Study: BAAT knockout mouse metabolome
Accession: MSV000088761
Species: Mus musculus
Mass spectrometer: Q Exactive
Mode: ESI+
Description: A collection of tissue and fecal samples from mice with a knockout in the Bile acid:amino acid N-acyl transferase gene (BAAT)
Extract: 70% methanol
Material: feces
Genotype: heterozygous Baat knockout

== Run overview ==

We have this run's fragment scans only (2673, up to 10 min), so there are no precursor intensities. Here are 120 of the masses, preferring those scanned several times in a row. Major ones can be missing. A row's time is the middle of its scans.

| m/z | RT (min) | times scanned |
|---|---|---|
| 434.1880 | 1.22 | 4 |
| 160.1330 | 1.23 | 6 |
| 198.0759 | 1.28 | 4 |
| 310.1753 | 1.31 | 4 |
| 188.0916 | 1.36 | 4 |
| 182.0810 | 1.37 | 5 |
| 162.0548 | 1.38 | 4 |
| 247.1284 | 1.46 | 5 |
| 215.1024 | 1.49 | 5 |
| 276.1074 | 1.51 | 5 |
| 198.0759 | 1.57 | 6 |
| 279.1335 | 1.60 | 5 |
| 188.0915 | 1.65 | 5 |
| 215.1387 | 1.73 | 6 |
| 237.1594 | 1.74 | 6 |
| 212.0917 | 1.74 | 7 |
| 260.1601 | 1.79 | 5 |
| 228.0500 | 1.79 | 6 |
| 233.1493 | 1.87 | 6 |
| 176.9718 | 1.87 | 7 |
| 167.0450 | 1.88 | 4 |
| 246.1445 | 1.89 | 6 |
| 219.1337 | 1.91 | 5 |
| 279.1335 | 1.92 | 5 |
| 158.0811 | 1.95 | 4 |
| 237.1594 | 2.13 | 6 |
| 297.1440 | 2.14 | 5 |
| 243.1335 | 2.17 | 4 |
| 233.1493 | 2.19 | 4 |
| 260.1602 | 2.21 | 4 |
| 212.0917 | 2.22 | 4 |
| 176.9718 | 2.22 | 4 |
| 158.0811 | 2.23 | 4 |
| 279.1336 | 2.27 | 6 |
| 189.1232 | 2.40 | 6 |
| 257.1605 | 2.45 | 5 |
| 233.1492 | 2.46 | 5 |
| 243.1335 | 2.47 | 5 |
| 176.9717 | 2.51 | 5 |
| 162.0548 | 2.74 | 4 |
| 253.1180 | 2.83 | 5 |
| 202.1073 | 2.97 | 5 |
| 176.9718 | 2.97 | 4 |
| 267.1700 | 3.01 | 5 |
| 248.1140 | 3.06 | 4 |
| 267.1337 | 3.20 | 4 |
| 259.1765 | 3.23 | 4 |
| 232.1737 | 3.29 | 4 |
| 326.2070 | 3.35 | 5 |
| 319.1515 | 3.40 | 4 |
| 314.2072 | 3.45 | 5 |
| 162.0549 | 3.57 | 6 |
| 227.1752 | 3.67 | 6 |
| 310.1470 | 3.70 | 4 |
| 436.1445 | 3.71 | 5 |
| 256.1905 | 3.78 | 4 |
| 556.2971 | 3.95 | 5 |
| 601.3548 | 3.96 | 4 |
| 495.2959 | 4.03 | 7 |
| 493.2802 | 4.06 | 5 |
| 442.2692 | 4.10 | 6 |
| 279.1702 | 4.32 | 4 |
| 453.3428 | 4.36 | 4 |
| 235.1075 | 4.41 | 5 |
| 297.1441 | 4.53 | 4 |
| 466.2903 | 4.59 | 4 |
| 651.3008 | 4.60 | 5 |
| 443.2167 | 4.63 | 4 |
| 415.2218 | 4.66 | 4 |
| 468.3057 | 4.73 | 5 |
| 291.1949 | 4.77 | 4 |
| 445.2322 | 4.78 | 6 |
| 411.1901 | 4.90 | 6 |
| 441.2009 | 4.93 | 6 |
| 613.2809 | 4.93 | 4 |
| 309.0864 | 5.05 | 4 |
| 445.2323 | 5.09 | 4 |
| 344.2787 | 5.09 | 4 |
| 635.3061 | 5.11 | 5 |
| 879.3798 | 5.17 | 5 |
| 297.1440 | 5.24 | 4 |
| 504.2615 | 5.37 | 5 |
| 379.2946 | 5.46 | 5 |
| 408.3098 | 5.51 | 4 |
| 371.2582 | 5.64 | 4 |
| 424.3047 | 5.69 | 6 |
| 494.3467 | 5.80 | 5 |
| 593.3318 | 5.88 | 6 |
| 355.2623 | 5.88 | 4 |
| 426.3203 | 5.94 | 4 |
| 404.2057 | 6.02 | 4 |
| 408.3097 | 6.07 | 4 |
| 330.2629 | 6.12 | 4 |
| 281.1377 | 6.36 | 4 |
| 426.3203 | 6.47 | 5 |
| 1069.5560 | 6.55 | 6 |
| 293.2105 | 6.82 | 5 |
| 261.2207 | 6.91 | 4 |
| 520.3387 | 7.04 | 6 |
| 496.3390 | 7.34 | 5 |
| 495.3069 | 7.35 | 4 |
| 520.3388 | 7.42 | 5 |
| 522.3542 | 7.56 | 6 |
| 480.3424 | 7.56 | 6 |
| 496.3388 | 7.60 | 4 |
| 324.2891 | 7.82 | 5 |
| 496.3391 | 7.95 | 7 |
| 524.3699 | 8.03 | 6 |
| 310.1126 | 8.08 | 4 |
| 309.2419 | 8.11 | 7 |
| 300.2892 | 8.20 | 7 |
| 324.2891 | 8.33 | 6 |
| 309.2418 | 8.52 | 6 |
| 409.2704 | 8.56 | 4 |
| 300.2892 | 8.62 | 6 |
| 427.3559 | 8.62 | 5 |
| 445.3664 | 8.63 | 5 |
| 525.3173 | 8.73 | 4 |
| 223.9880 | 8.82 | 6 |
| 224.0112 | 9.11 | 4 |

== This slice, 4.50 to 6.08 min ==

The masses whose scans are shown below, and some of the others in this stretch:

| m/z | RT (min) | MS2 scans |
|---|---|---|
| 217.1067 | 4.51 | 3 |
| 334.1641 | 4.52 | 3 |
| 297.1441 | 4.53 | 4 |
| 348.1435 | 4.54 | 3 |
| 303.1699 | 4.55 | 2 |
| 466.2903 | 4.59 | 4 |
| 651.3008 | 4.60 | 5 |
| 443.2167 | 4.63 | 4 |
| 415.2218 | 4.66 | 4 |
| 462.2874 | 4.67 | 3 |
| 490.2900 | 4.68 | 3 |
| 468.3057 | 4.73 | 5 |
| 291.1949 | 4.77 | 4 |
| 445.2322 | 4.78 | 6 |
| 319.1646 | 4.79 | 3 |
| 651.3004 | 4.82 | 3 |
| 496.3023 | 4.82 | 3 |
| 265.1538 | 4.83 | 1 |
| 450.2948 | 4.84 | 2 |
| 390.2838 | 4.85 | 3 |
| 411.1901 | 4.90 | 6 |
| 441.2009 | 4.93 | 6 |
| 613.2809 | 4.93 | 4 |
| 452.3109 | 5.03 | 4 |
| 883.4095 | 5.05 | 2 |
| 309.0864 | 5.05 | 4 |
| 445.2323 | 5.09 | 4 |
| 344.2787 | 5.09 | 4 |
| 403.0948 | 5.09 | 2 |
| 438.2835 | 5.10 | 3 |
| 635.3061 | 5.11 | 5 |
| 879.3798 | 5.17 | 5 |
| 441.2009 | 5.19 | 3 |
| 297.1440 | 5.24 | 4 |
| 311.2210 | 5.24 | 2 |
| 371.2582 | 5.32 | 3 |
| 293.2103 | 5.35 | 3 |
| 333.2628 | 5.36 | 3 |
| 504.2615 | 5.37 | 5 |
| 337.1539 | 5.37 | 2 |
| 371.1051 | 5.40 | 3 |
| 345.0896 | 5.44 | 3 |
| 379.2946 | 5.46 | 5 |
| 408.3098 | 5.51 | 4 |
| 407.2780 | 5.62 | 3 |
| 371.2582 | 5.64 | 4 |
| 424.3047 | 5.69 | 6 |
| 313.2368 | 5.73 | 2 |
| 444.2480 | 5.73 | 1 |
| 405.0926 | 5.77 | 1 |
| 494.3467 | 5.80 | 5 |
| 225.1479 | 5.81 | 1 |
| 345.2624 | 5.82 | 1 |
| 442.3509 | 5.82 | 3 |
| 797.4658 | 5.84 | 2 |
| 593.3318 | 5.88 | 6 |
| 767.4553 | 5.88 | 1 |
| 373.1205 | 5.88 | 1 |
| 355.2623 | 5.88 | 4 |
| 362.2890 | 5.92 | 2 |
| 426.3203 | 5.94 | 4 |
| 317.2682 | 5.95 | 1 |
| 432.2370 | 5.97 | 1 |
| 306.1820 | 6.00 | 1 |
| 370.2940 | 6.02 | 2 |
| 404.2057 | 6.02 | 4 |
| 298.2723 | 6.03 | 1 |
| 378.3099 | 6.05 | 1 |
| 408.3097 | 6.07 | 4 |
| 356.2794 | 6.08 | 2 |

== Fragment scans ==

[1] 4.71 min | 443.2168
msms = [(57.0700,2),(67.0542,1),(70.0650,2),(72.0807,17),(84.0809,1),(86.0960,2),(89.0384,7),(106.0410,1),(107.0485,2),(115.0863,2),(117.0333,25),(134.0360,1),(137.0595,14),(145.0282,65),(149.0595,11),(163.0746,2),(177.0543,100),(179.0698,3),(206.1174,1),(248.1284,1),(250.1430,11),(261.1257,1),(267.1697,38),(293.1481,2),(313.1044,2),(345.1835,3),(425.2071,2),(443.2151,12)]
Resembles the [M+H]+ spectrum of N-trans-Feruloyloctopamine (COc1cc(C=CC(=O)NCC(O)c2ccc(O)cc2)ccc1O, m/z 330.1336); the precursor differs by +C6H11NO. 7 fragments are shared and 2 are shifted. Formula C24H30N2O6, [M+H]+. The scaffold is a hypothesis.
Fragment ions:
443.2151 C24H31N2O6+ precursor
425.2071 C24H29N2O5+ (loss of H2O)
248.1284 C14H18NO3+ (loss of C10H13NO3)
177.0543 C10H9O3+
149.0595 C9H9O2+
145.0282 C9H5O2+
117.0333 C8H5O+
107.0485 C7H7O+
89.0384 C7H5+

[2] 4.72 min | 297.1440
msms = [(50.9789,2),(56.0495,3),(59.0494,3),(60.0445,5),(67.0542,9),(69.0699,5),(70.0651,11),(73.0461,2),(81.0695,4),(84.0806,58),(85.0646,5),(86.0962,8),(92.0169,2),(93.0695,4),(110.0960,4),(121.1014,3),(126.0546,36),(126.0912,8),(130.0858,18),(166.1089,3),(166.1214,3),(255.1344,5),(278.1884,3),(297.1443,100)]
Ion C14H21N2O5+, likely [M+H]+ of C14H20N2O5; structure open. Estimated probability 0.92. Likely class: Carboxylic acids and derivatives.
Fragment ions:
297.1443 C14H21N2O5+ precursor
255.1344 C12H19N2O4+ (loss of C2H2O)
130.0858 C6H12NO2+ (loss of C8H9NO3)
126.0912 C7H12NO+ (loss of C7H9NO4)
126.0546 C6H8NO2+ (loss of C8H13NO3)
121.1014 C9H13+ (loss of C5H8N2O5)
110.0960 C7H12N+ (loss of C7H9NO5)
93.0695 C7H9+
86.0962 C5H12N+
85.0646 C5H9O+
84.0806 C5H10N+
81.0695 C6H9+
70.0651 C4H8N+
69.0699 C5H9+
67.0542 C5H7+
60.0445 C2H6NO+
59.0494 C3H7O+
56.0495 C3H6N+
Chance of each structure for C14H20N2O5 [M+H]+:
CC(=O)NC(CCCCn1cc(O)c(=O)cc1C)C(=O)O (in silico), p=0.10
CC(=O)NC(CCCCn1ccc(=O)c(O)c1C)C(=O)O (in silico), p=0.07
not listed, p=0.83

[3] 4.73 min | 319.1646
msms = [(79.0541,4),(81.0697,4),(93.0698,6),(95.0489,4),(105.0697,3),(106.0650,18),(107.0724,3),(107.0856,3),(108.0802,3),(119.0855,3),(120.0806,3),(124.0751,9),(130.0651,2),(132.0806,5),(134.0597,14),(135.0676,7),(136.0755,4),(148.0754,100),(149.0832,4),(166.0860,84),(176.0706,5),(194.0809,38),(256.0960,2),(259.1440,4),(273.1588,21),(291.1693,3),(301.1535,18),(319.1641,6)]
Ion C17H23N2O4+, likely [M+H]+ of C17H22N2O4; structure open. Estimated probability 0.85.
Fragment ions:
319.1641 C17H23N2O4+ precursor
301.1535 C17H21N2O3+ (loss of H2O)
273.1588 C16H21N2O2+ (loss of CH2O2)
259.1440 C15H19N2O2+ (loss of C2H4O2)
194.0809 C10H12NO3+ (loss of C7H11NO)
176.0706 C10H10NO2+ (loss of C7H13NO2)
166.0860 C9H12NO2+ (loss of C8H11NO2)
148.0754 C9H10NO+ (loss of C8H13NO3)
134.0597 C8H8NO+ (loss of C9H15NO3)
132.0806 C9H10N+ (loss of C8H13NO4)
124.0751 C7H10NO+ (loss of C10H13NO3)
106.0650 C7H8N+
93.0698 C7H9+

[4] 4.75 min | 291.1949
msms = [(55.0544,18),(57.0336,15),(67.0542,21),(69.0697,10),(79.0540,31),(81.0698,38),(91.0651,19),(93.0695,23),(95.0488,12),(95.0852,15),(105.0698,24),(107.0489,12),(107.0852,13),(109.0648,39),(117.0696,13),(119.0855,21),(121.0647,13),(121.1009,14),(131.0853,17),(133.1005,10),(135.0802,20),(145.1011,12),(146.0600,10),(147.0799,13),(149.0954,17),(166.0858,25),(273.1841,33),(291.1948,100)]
Ion formula C18H27O3+; adduct and structure open. Estimated probability 1.00.
Fragment ions:
291.1948 C18H27O3+ precursor
273.1841 C18H25O2+ (loss of H2O)
149.0954 C10H13O+ (loss of C8H14O2)
147.0799 C10H11O+ (loss of C8H16O2)
145.1011 C11H13+ (loss of C7H14O3)
135.0802 C9H11O+ (loss of C9H16O2)
133.1005 C10H13+ (loss of C8H14O3)
131.0853 C10H11+ (loss of C8H16O3)
121.1009 C9H13+ (loss of C9H14O3)
121.0647 C8H9O+ (loss of C10H18O2)
119.0855 C9H11+ (loss of C9H16O3)
117.0696 C9H9+ (loss of C9H18O3)
109.0648 C7H9O+ (loss of C11H18O2)
107.0852 C8H11+ (loss of C10H16O3)
107.0489 C7H7O+ (loss of C11H20O2)
105.0698 C8H9+ (loss of C10H18O3)
95.0852 C7H11+ (loss of C11H16O3)
95.0488 C6H7O+ (loss of C12H20O2)
93.0695 C7H9+ (loss of C11H18O3)
81.0698 C6H9+
79.0540 C6H7+
69.0697 C5H9+
67.0542 C5H7+
57.0336 C3H5O+
55.0544 C4H7+

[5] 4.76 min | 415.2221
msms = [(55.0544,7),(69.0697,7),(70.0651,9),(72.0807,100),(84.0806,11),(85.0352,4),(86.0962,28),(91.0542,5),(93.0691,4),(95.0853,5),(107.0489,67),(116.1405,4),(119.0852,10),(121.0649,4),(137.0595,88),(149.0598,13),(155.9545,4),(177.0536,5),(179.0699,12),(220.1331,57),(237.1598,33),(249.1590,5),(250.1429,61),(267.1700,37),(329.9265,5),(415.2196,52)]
Ion C23H31N2O5+, likely [M+H]+ of C23H30N2O5; structure open. Estimated probability 0.97.
Fragment ions:
415.2196 C23H31N2O5+ precursor
267.1700 C14H23N2O3+ (loss of C9H8O2)
250.1429 C14H20NO3+ (loss of C9H11NO2)
249.1590 C14H21N2O2+ (loss of C9H10O3)
237.1598 C13H21N2O2+ (loss of C10H10O3)
220.1331 C13H18NO2+ (loss of C10H13NO3)
179.0699 C10H11O3+
177.0536 C10H9O3+
149.0598 C9H9O2+
137.0595 C8H9O2+
121.0649 C8H9O+
119.0852 C9H11+
107.0489 C7H7O+
95.0853 C7H11+
91.0542 C7H7+
86.0962 C5H12N+
84.0806 C5H10N+
72.0807 C4H10N+
70.0651 C4H8N+
69.0697 C5H9+
55.0544 C4H7+
Chance of each structure for C23H30N2O5 [M+H]+:
COc1cc(CCC(=O)NCCCCNC(=O)CCc2ccc(O)cc2)ccc1O (in silico), p=0.21
not listed, p=0.79

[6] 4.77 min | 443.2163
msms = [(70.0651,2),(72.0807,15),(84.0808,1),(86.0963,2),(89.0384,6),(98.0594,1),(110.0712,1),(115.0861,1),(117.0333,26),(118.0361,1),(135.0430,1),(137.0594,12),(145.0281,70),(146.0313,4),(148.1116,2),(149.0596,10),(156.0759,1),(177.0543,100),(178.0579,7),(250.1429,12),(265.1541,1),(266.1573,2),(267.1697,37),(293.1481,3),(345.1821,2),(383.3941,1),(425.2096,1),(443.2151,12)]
Ion formula C24H31N2O6+; adduct and structure open. Estimated probability 1.00. Likely class: Cinnamic acids and derivatives.
Fragment ions:
443.2151 C24H31N2O6+ precursor
267.1697 C14H23N2O3+ (loss of C10H8O3)
250.1429 C14H20NO3+ (loss of C10H11NO3)
177.0543 C10H9O3+
149.0596 C9H9O2+
145.0281 C9H5O2+
137.0594 C8H9O2+
117.0333 C8H5O+
89.0384 C7H5+
72.0807 C4H10N+

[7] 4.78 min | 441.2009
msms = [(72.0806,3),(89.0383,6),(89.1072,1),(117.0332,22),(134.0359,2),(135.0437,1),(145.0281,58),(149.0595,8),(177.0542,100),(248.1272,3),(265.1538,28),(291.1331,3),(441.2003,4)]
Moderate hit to Diferuloyl putrescine, COc1cc(C=CC(=O)NCCCCNC(=O)C=Cc2ccc(O)c(OC)c2)ccc1O; C24H28N2O6 as [M+H]+. The formula is firmer than the structure.
Fragment ions:
441.2003 C24H29N2O6+ precursor
291.1331 C15H19N2O4+ (loss of C9H10O2)
265.1538 C14H21N2O3+ (loss of C10H8O3)
248.1272 C14H18NO3+ (loss of C10H11NO3)
177.0542 C10H9O3+
149.0595 C9H9O2+
145.0281 C9H5O2+
117.0332 C8H5O+

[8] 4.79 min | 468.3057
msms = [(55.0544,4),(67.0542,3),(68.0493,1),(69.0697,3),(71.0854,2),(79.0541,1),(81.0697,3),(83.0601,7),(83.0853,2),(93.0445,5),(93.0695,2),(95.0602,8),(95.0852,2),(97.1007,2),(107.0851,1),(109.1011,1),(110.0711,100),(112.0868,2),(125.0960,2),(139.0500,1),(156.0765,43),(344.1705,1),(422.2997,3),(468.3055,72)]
Ion C24H42N3O6+, likely [M+H]+ of C24H41N3O6; structure open. Estimated probability 0.94.
Fragment ions:
468.3055 C24H42N3O6+ precursor
156.0765 C6H10N3O2+
110.0711 C5H8N3+
95.0602 C5H7N2+
93.0445 C5H5N2+
83.0601 C4H7N2+
55.0544 C4H7+

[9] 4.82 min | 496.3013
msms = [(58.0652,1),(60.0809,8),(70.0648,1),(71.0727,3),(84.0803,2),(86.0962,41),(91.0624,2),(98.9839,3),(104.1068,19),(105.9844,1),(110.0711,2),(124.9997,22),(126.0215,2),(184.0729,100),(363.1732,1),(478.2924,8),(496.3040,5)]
[M+H]+ of PC 15:0, C23H46NO8P. Estimated probability 0.95.
Fragment ions:
496.3040 C23H47NO8P+ precursor
478.2924 C23H45NO7P+ (loss of H2O)
184.0729 C5H15NO4P+
124.9997 C2H6O4P+
104.1068 C5H14NO+
86.0962 C5H12N+
60.0809 C3H10N+

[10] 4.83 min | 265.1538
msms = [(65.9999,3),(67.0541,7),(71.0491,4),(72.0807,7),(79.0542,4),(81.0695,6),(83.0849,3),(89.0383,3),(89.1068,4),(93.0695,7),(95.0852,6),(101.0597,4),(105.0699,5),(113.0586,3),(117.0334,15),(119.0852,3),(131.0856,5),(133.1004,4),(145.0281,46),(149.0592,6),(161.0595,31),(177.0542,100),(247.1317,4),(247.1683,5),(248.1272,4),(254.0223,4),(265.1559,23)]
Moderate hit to Feruloylputrescine, C(=Cc1ccc(O)c(OC)c1)C(=O)NCCCCN; C14H20N2O3 as [M+H]+. The formula is firmer than the structure.
Fragment ions:
265.1559 C14H21N2O3+ precursor
248.1272 C14H18NO3+ (loss of NH3)
177.0542 C10H9O3+ (loss of C4H12N2)
149.0592 C9H9O2+ (loss of C5H12N2O)
145.0281 C9H5O2+
117.0334 C8H5O+ (loss of C6H16N2O2)
89.1068 C4H13N2+ (loss of C10H8O3)
89.0383 C7H5+ (loss of C7H16N2O3)
72.0807 C4H10N+ (loss of C10H11NO3)

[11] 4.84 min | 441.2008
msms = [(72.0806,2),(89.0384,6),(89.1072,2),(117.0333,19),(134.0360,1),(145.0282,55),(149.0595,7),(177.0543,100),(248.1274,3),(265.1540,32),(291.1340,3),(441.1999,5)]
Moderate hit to Diferuloyl putrescine, COc1cc(C=CC(=O)NCCCCNC(=O)C=Cc2ccc(O)c(OC)c2)ccc1O; C24H28N2O6 as [M+H]+. The formula is firmer than the structure.
Fragment ions:
441.1999 C24H29N2O6+ precursor
291.1340 C15H19N2O4+ (loss of C9H10O2)
265.1540 C14H21N2O3+ (loss of C10H8O3)
248.1274 C14H18NO3+ (loss of C10H11NO3)
177.0543 C10H9O3+
149.0595 C9H9O2+
145.0282 C9H5O2+
117.0333 C8H5O+

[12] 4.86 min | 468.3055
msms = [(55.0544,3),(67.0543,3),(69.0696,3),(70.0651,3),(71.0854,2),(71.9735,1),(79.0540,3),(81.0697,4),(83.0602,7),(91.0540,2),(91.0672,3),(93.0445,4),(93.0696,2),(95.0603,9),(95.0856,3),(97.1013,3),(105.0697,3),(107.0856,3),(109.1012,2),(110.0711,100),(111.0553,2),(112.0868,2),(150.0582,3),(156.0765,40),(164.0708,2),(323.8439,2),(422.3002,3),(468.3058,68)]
Ion formula C24H42N3O6+; adduct and structure open. Estimated probability 1.00. Likely class: Carboxylic acids and derivatives.
Fragment ions:
468.3058 C24H42N3O6+ precursor
156.0765 C6H10N3O2+
110.0711 C5H8N3+
95.0603 C5H7N2+
93.0445 C5H5N2+
83.0602 C4H7N2+
81.0697 C6H9+

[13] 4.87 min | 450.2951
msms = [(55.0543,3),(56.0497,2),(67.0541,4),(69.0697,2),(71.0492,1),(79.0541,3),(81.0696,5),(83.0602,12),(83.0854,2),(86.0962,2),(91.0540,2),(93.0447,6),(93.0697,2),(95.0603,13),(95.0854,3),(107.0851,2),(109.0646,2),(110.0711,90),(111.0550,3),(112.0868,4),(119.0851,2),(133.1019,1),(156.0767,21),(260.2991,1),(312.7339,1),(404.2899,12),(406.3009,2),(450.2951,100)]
Ion C24H40N3O5+, likely [M+H]+ of C24H39N3O5; structure open. Estimated probability 0.78. Likely class: Carboxylic acids and derivatives.
Fragment ions:
450.2951 C24H40N3O5+ precursor
404.2899 C23H38N3O3+ (loss of CH2O2)
156.0767 C6H10N3O2+
112.0868 C5H10N3+
110.0711 C5H8N3+
95.0603 C5H7N2+
93.0447 C5H5N2+
83.0602 C4H7N2+
81.0696 C6H9+
67.0541 C5H7+

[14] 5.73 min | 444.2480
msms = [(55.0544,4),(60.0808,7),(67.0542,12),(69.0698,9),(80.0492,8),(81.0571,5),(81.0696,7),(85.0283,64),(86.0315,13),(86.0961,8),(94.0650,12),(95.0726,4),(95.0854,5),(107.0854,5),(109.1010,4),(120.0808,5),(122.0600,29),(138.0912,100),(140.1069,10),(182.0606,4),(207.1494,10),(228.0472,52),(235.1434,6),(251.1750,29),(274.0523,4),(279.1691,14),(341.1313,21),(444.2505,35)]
Fragments with one fitting formula: 140.1069 C8H14NO+, 138.0912 C8H12NO+, 122.0600 C7H8NO+, 120.0808 C8H10N+, 107.0854 C8H11+, 95.0854 C7H11+, 94.0650 C6H8N+, 86.0961 C5H12N+, 85.0283 C4H5O2+, 81.0696 C6H9+, 80.0492 C5H6N+, 69.0698 C5H9+, 67.0542 C5H7+, 60.0808 C3H10N+.

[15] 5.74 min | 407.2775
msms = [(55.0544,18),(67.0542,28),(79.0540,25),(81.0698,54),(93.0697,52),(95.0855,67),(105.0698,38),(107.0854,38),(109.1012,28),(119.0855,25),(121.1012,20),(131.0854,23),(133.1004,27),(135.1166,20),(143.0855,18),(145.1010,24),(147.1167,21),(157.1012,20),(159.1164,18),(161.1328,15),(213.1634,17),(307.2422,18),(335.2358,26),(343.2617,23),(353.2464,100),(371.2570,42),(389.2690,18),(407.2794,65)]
Neutral losses: 2 H2O to 371.2570, 3 H2O to 353.2464, CH2O2 + H2O to 343.2617. Fragments with one fitting formula: 159.1164 C12H15+, 157.1012 C12H13+, 147.1167 C11H15+, 145.1010 C11H13+, 143.0855 C11H11+, 135.1166 C10H15+, 133.1004 C10H13+, 131.0854 C10H11+, 121.1012 C9H13+, 119.0855 C9H11+, 109.1012 C8H13+, 107.0854 C8H11+, 105.0698 C8H9+, 95.0855 C7H11+, 93.0697 C7H9+, 81.0698 C6H9+, 79.0540 C6H7+, 67.0542 C5H7+, 55.0544 C4H7+.

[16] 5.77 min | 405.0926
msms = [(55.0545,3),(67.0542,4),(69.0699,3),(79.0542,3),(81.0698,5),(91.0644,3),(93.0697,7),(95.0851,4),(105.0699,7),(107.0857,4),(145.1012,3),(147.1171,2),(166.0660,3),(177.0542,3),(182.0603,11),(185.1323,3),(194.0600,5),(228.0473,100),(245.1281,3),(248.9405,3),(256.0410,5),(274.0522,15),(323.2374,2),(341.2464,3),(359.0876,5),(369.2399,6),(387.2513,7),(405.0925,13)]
Ion formula probably C19H21N2O4S2+. Estimated probability 0.54.
Fragment ions:
405.0925 C19H21N2O4S2+ precursor
359.0876 C18H19N2O2S2+ (loss of CH2O2)
274.0522 C14H12NO3S+ (loss of C5H9NOS)
228.0473 C13H10NOS+ (loss of C6H11NO3S)
194.0600 C13H8NO+
182.0603 C12H8NO+
105.0699 C8H9+
95.0851 C7H11+
93.0697 C7H9+
81.0698 C6H9+

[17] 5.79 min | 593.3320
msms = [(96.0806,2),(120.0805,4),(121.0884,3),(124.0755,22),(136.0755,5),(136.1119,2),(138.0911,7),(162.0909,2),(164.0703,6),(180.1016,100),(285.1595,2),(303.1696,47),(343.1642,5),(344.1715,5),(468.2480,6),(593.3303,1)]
Likely Urobilinogen, CCC1=C(C)C(Cc2[nH]c(Cc3[nH]c(CC4NC(=O)C(C)=C4CC)c(C)c3CCC(=O)O)c(CCC(=O)O)c2C)NC1=O (C33H44N4O6, [M+H]+). Estimated probability 0.71.
Fragment ions:
593.3303 C33H45N4O6+ precursor
468.2480 C26H34N3O5+ (loss of C7H11NO)
343.1642 C19H23N2O4+
303.1696 C17H23N2O3+
180.1016 C10H14NO2+
164.0703 C9H10NO2+
138.0911 C8H12NO+
136.0755 C8H10NO+
124.0755 C7H10NO+
120.0805 C8H10N+
Chance of each structure for C33H44N4O6 [M+H]+:
Urobilinogen, CCC1=C(C)C(Cc2[nH]c(Cc3[nH]c(CC4NC(=O)C(C)=C4CC)c(C)c3CCC(=O)O)c(CCC(=O)O)c2C)NC1=O, p=0.71
CCC1=C(C)C(Cc2[nH]c(Cc3[nH]c(CC4NC(=O)C(CC)=C4C)c(C)c3CCC(=O)O)c(CCC(=O)O)c2C)NC1=O, p=0.06
not listed, p=0.23

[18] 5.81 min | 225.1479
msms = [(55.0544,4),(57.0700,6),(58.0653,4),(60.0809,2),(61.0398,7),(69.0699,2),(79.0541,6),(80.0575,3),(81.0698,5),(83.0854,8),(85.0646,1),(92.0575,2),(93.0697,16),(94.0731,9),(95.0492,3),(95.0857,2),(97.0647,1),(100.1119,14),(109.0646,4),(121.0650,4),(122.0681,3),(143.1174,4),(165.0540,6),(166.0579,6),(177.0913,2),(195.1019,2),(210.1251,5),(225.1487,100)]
Ion C13H21O3+, likely [M+H]+ of C13H20O3; structure open. Estimated probability 0.82.
Fragment ions:
225.1487 C13H21O3+ precursor
210.1251 C12H18O3+•
195.1019 C11H15O3+ (loss of C2H6)
177.0913 C11H13O2+
121.0650 C8H9O+ (loss of C5H12O2)
109.0646 C7H9O+ (loss of C6H12O2)
97.0647 C6H9O+ (loss of C7H12O2)
95.0857 C7H11+ (loss of C6H10O3)
95.0492 C6H7O+ (loss of C7H14O2)
93.0697 C7H9+ (loss of C6H12O3)
85.0646 C5H9O+ (loss of C8H12O2)
83.0854 C6H11+ (loss of C7H10O3)
81.0698 C6H9+ (loss of C7H12O3)
79.0541 C6H7+ (loss of C7H14O3)
69.0699 C5H9+ (loss of C8H12O3)
57.0700 C4H9+ (loss of C9H12O3)
55.0544 C4H7+ (loss of C9H14O3)

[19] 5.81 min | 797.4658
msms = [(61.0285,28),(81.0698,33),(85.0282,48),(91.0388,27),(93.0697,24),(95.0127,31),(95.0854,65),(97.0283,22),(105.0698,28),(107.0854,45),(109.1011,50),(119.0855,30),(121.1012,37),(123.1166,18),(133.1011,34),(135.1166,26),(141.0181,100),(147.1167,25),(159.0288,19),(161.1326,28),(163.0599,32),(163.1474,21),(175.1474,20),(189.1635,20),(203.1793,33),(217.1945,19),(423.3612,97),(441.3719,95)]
[M+H]+ of C42H68O14; a weak lead is Soyasaponin III, CC1(C)CC(O)C2(C)CCC3(C)C(=CCC4C5(C)CCC(OC6OC(C(=O)O)C(O)C(O)C6OC6OC(CO)C(O)C(O)C6O)C(C)(CO)C5CCC43C)C2C1 or something close to it. Estimated probability 0.52.
Fragment ions:
441.3719 C30H49O2+
423.3612 C30H47O+
217.1945 C16H25+
203.1793 C15H23+
189.1635 C14H21+
175.1474 C13H19+
163.1474 C12H19+
163.0599 C6H11O5+
161.1326 C12H17+
159.0288 C6H7O5+
147.1167 C11H15+
141.0181 C6H5O4+
135.1166 C10H15+
133.1011 C10H13+
123.1166 C9H15+
121.1012 C9H13+
119.0855 C9H11+
109.1011 C8H13+
107.0854 C8H11+
105.0698 C8H9+
97.0283 C5H5O2+
95.0854 C7H11+
95.0127 C5H3O2+
93.0697 C7H9+
91.0388 C3H7O3+
85.0282 C4H5O2+
81.0698 C6H9+
61.0285 C2H5O2+
Chance of each structure for C42H68O14 [M+H]+:
Soyasaponin III, CC1(C)CC(O)C2(C)CCC3(C)C(=CCC4C5(C)CCC(OC6OC(C(=O)O)C(O)C(O)C6OC6OC(CO)C(O)C(O)C6O)C(C)(CO)C5CCC43C)C2C1, p=0.29
not listed, p=0.71

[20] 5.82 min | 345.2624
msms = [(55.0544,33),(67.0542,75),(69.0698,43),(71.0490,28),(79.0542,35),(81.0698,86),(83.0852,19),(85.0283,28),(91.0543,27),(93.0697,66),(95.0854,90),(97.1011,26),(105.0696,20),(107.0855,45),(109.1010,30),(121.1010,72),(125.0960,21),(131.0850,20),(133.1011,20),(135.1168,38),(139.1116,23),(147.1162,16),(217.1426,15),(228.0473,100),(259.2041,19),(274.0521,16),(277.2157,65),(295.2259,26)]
Ion C19H37O5+, likely [M+H]+ of C19H36O5; structure open. Estimated probability 0.95. Likely class: Fatty Acyls.
Fragment ions:
295.2259 C18H31O3+
277.2157 C18H29O2+
217.1426 C11H21O4+ (loss of C8H16O)
147.1162 C11H15+
139.1116 C9H15O+
135.1168 C10H15+
133.1011 C10H13+
131.0850 C10H11+
125.0960 C8H13O+
121.1010 C9H13+
109.1010 C8H13+
107.0855 C8H11+
105.0696 C8H9+
97.1011 C7H13+
95.0854 C7H11+
93.0697 C7H9+
91.0543 C7H7+
85.0283 C4H5O2+
83.0852 C6H11+
81.0698 C6H9+
79.0542 C6H7+
71.0490 C4H7O+
69.0698 C5H9+
67.0542 C5H7+
55.0544 C4H7+

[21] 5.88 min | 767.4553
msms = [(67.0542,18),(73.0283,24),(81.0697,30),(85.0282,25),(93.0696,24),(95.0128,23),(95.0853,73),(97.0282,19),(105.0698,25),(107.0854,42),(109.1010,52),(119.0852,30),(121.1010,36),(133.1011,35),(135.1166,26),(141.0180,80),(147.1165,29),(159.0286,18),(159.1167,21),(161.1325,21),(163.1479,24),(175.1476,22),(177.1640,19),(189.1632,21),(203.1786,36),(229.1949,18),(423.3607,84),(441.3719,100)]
Likely Soyasaponin IV, CC1(C)CC(O)C2(C)CCC3(C)C(=CCC4C5(C)CCC(OC6OC(C(=O)O)C(O)C(O)C6OC6OCC(O)C(O)C6O)C(C)(CO)C5CCC43C)C2C1 or a close isomer (C41H66O13, [M+H]+). Estimated probability 0.90.
Fragment ions:
441.3719 C30H49O2+
423.3607 C30H47O+
229.1949 C17H25+
203.1786 C15H23+
189.1632 C14H21+
177.1640 C13H21+
175.1476 C13H19+
163.1479 C12H19+
161.1325 C12H17+
159.1167 C12H15+
159.0286 C6H7O5+
147.1165 C11H15+
141.0180 C6H5O4+
135.1166 C10H15+
133.1011 C10H13+
121.1010 C9H13+
119.0852 C9H11+
109.1010 C8H13+
107.0854 C8H11+
105.0698 C8H9+
97.0282 C5H5O2+
95.0853 C7H11+
95.0128 C5H3O2+
93.0696 C7H9+
85.0282 C4H5O2+
81.0697 C6H9+
73.0283 C3H5O2+
67.0542 C5H7+
Chance of each structure for C41H66O13 [M+H]+:
Soyasaponin IV, CC1(C)CC(O)C2(C)CCC3(C)C(=CCC4C5(C)CCC(OC6OC(C(=O)O)C(O)C(O)C6OC6OCC(O)C(O)C6O)C(C)(CO)C5CCC43C)C2C1, p=0.18
not listed, p=0.82

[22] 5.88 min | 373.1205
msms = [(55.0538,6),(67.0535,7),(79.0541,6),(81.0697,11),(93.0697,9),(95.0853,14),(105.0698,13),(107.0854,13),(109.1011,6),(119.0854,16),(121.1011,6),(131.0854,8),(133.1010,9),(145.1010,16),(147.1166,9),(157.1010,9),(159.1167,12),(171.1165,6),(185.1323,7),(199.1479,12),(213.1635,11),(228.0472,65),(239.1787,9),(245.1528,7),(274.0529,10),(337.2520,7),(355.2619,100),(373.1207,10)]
Fragments with one fitting formula: 171.1165 C13H15+, 159.1167 C12H15+, 157.1010 C12H13+, 147.1166 C11H15+, 145.1010 C11H13+, 133.1010 C10H13+, 131.0854 C10H11+, 121.1011 C9H13+, 119.0854 C9H11+, 109.1011 C8H13+, 107.0854 C8H11+, 105.0698 C8H9+, 95.0853 C7H11+, 93.0697 C7H9+, 81.0697 C6H9+, 79.0541 C6H7+, 67.0535 C5H7+, 55.0538 C4H7+.

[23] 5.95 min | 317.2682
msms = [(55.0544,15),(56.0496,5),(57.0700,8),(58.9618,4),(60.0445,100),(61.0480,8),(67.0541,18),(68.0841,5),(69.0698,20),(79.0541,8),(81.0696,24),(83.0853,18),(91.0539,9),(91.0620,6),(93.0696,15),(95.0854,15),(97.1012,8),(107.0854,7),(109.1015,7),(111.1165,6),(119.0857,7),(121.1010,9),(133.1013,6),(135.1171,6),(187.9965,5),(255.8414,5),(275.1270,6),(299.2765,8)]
Ion formula C18H37O4+; adduct and structure open. Estimated probability 1.00.
Fragment ions:
135.1171 C10H15+
133.1013 C10H13+
121.1010 C9H13+
119.0857 C9H11+
111.1165 C8H15+
109.1015 C8H13+
107.0854 C8H11+
97.1012 C7H13+
95.0854 C7H11+
93.0696 C7H9+
91.0539 C7H7+
83.0853 C6H11+
81.0696 C6H9+
79.0541 C6H7+
69.0698 C5H9+
67.0541 C5H7+
57.0700 C4H9+
55.0544 C4H7+

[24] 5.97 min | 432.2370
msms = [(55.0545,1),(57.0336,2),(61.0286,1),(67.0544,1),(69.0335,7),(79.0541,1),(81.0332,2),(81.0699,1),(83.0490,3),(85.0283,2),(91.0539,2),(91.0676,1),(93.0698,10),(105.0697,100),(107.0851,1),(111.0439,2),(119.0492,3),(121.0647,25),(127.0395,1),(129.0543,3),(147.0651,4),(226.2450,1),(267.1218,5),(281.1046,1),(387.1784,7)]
Ion formula probably C24H34NO6+. Estimated probability 0.85.
Fragment ions:
387.1784 C22H27O6+ (loss of C2H7N)
267.1218 C14H19O5+ (loss of C10H15NO)
121.0647 C8H9O+
105.0697 C8H9+
93.0698 C7H9+
69.0335 C4H5O+

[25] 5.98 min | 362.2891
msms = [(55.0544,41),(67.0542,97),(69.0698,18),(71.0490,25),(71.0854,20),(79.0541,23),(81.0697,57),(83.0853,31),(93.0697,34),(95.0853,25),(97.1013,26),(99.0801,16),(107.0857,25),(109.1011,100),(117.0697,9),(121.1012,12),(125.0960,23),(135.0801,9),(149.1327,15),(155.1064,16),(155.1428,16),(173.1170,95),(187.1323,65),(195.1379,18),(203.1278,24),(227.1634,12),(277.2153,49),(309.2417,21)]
Ion C19H40NO5+, likely [M+NH4]+ of C19H36O5; structure open. Estimated probability 0.98. Likely class: Fatty Acyls.
Fragment ions:
309.2417 C19H33O3+ (loss of 2 H2O + NH3)
277.2153 C18H29O2+
203.1278 C10H19O4+ (loss of C9H21NO)
195.1379 C12H19O2+
187.1323 C10H19O3+ (loss of C9H21NO2)
173.1170 C9H17O3+ (loss of C10H23NO2)
155.1428 C10H19O+
155.1064 C9H15O2+
149.1327 C11H17+
135.0801 C9H11O+
125.0960 C8H13O+
121.1012 C9H13+
117.0697 C9H9+
109.1011 C8H13+
107.0857 C8H11+
99.0801 C6H11O+
97.1013 C7H13+
95.0853 C7H11+
93.0697 C7H9+
83.0853 C6H11+
81.0697 C6H9+
79.0541 C6H7+
71.0854 C5H11+
71.0490 C4H7O+
69.0698 C5H9+
67.0542 C5H7+
55.0544 C4H7+

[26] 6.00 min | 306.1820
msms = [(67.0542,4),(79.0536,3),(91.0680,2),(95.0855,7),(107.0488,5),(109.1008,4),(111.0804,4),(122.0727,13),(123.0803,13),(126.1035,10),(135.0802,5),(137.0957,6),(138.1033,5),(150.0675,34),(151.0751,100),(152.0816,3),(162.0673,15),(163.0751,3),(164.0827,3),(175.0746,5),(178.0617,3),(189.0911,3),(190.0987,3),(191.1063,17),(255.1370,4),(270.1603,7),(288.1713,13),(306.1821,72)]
Neutral losses: H2O to 288.1713. Fragments with one fitting formula: 137.0957 C9H13O+, 123.0803 C8H11O+, 95.0855 C7H11+. Candidate ion formulas, none certain: C14H29NO4P+, score 0.26.

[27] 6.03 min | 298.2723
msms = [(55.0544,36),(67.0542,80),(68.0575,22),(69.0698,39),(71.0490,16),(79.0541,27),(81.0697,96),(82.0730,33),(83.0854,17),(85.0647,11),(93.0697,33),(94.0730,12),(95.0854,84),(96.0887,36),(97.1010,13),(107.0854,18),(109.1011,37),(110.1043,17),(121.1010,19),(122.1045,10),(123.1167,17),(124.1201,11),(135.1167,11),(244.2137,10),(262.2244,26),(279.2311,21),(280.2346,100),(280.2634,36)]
Ion formula C18H36NO2+; adduct and structure open. Estimated probability 0.97.
Fragment ions:
280.2634 C18H34NO+ (loss of H2O)
135.1167 C10H15+
123.1167 C9H15+ (loss of C9H21NO2)
121.1010 C9H13+
109.1011 C8H13+ (loss of C10H23NO2)
107.0854 C8H11+
97.1010 C7H13+
95.0854 C7H11+
93.0697 C7H9+
85.0647 C5H9O+
83.0854 C6H11+
81.0697 C6H9+
79.0541 C6H7+
71.0490 C4H7O+
69.0698 C5H9+
67.0542 C5H7+
55.0544 C4H7+

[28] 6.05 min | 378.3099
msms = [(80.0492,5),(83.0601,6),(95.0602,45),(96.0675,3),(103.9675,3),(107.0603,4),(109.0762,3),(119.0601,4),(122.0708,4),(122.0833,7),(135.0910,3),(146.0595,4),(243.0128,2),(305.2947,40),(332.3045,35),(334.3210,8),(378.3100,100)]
Neutral losses: CO2 to 334.3210, CH2O2 to 332.3045. Candidate ion formulas, none certain: C22H40N3O2+, score 0.66. Top candidate: [M+H]+ of C22H39N3O2. Under C22H40N3O2+: assigned ions: 334.3210 C21H40N3+, 332.3045 C21H38N3+, 305.2947 C20H37N2+, 146.0595 C9H8NO+, 135.0910 C8H11N2+, 122.0708 C6H8N3+, 119.0601 C7H7N2+, 109.0762 C6H9N2+, 107.0603 C6H7N2+, 95.0602 C5H7N2+, 83.0601 C4H7N2+, 80.0492 C5H6N+.

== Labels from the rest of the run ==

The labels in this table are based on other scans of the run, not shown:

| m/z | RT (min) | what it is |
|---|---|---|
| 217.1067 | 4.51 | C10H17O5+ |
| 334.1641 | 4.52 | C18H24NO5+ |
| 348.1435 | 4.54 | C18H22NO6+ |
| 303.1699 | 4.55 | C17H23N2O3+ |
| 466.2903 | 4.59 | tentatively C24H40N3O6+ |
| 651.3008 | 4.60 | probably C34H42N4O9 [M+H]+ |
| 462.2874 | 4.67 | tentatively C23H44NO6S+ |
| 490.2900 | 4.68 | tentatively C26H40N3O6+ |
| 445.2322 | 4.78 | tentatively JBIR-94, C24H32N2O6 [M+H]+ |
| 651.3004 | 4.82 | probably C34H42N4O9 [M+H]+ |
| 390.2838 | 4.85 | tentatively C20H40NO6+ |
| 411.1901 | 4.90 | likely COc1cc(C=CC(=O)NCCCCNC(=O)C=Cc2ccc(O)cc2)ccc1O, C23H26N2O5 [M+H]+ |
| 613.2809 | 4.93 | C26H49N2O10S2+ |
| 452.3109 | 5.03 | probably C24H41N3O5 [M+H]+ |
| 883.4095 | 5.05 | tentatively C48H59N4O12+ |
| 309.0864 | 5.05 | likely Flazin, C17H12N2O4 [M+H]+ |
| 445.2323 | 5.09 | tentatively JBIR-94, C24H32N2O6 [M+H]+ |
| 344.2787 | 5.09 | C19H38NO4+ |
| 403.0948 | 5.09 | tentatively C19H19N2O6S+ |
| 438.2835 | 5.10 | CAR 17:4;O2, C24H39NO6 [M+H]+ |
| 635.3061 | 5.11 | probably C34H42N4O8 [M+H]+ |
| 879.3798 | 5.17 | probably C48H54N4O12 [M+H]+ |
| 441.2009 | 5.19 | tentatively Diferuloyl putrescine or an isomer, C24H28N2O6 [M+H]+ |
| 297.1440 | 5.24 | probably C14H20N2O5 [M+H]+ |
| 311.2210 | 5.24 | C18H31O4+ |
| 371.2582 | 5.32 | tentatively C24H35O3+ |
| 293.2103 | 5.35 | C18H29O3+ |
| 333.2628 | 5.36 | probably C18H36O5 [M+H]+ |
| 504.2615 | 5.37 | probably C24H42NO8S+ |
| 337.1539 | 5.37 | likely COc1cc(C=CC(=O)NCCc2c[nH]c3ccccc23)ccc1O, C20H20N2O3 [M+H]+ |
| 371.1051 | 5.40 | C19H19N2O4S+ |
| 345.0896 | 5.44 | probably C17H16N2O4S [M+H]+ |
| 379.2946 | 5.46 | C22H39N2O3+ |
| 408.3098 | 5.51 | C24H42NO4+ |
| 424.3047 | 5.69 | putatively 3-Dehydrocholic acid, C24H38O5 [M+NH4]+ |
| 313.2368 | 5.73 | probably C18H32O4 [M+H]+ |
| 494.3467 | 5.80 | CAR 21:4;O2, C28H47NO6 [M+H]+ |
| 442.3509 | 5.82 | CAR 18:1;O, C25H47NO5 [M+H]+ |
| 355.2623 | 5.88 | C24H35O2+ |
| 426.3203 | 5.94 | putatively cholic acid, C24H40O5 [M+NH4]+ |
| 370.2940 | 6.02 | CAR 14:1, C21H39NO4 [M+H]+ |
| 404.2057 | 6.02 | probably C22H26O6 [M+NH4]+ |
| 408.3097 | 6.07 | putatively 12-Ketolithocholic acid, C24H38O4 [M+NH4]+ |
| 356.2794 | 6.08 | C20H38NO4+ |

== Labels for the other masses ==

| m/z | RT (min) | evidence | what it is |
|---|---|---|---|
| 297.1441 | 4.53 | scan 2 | probably C14H20N2O5 [M+H]+ |
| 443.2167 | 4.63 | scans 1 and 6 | probably C24H30N2O6 [M+H]+ |
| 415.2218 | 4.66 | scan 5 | probably C23H30N2O5 [M+H]+ |
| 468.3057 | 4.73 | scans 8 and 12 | probably C24H41N3O6 [M+H]+ |
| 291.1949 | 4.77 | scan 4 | C18H27O3+ |
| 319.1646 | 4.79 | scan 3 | probably C17H22N2O4 [M+H]+ |
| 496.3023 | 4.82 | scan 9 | PC 15:0, C23H46NO8P [M+H]+ |
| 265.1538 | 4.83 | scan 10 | tentatively Feruloylputrescine or an isomer, C14H20N2O3 [M+H]+ |
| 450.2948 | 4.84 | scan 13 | probably C24H39N3O5 [M+H]+ |
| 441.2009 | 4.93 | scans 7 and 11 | tentatively Diferuloyl putrescine or an isomer, C24H28N2O6 [M+H]+ |
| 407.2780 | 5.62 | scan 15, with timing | probably [M+H]+ of the molecule that gives 424.3047 (putatively 3-Dehydrocholic acid) |
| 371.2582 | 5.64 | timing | probably [M+H-2H2O]+ of the molecule that gives 424.3047 (putatively 3-Dehydrocholic acid) |
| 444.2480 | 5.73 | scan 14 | no label |
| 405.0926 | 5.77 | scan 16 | tentatively C19H21N2O4S2+ |
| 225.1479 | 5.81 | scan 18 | probably C13H20O3 [M+H]+ |
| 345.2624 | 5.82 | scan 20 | probably C19H36O5 [M+H]+ |
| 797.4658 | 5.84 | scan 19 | tentatively Soyasaponin III or an isomer, C42H68O14 [M+H]+ |
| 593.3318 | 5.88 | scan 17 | likely Urobilinogen, C33H44N4O6 [M+H]+ |
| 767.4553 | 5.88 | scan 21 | likely Soyasaponin IV or an isomer, C41H66O13 [M+H]+ |
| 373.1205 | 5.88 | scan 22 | no label |
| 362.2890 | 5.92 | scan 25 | probably C19H36O5 [M+NH4]+ |
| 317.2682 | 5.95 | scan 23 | C18H37O4+ |
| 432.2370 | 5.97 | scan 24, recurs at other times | tentatively C24H34NO6+ (perhaps background, or a peak's tail) |
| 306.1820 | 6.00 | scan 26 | no label |
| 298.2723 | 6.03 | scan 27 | C18H36NO2+ |
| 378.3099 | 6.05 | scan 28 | no label |

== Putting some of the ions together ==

- At 5.69 min, 3 masses probably come from one molecule, putatively 3-Dehydrocholic acid (C24H38O5): 424.3047 [M+NH4]+, 407.2780 [M+H]+ and 371.2582 [M+H-2H2O]+.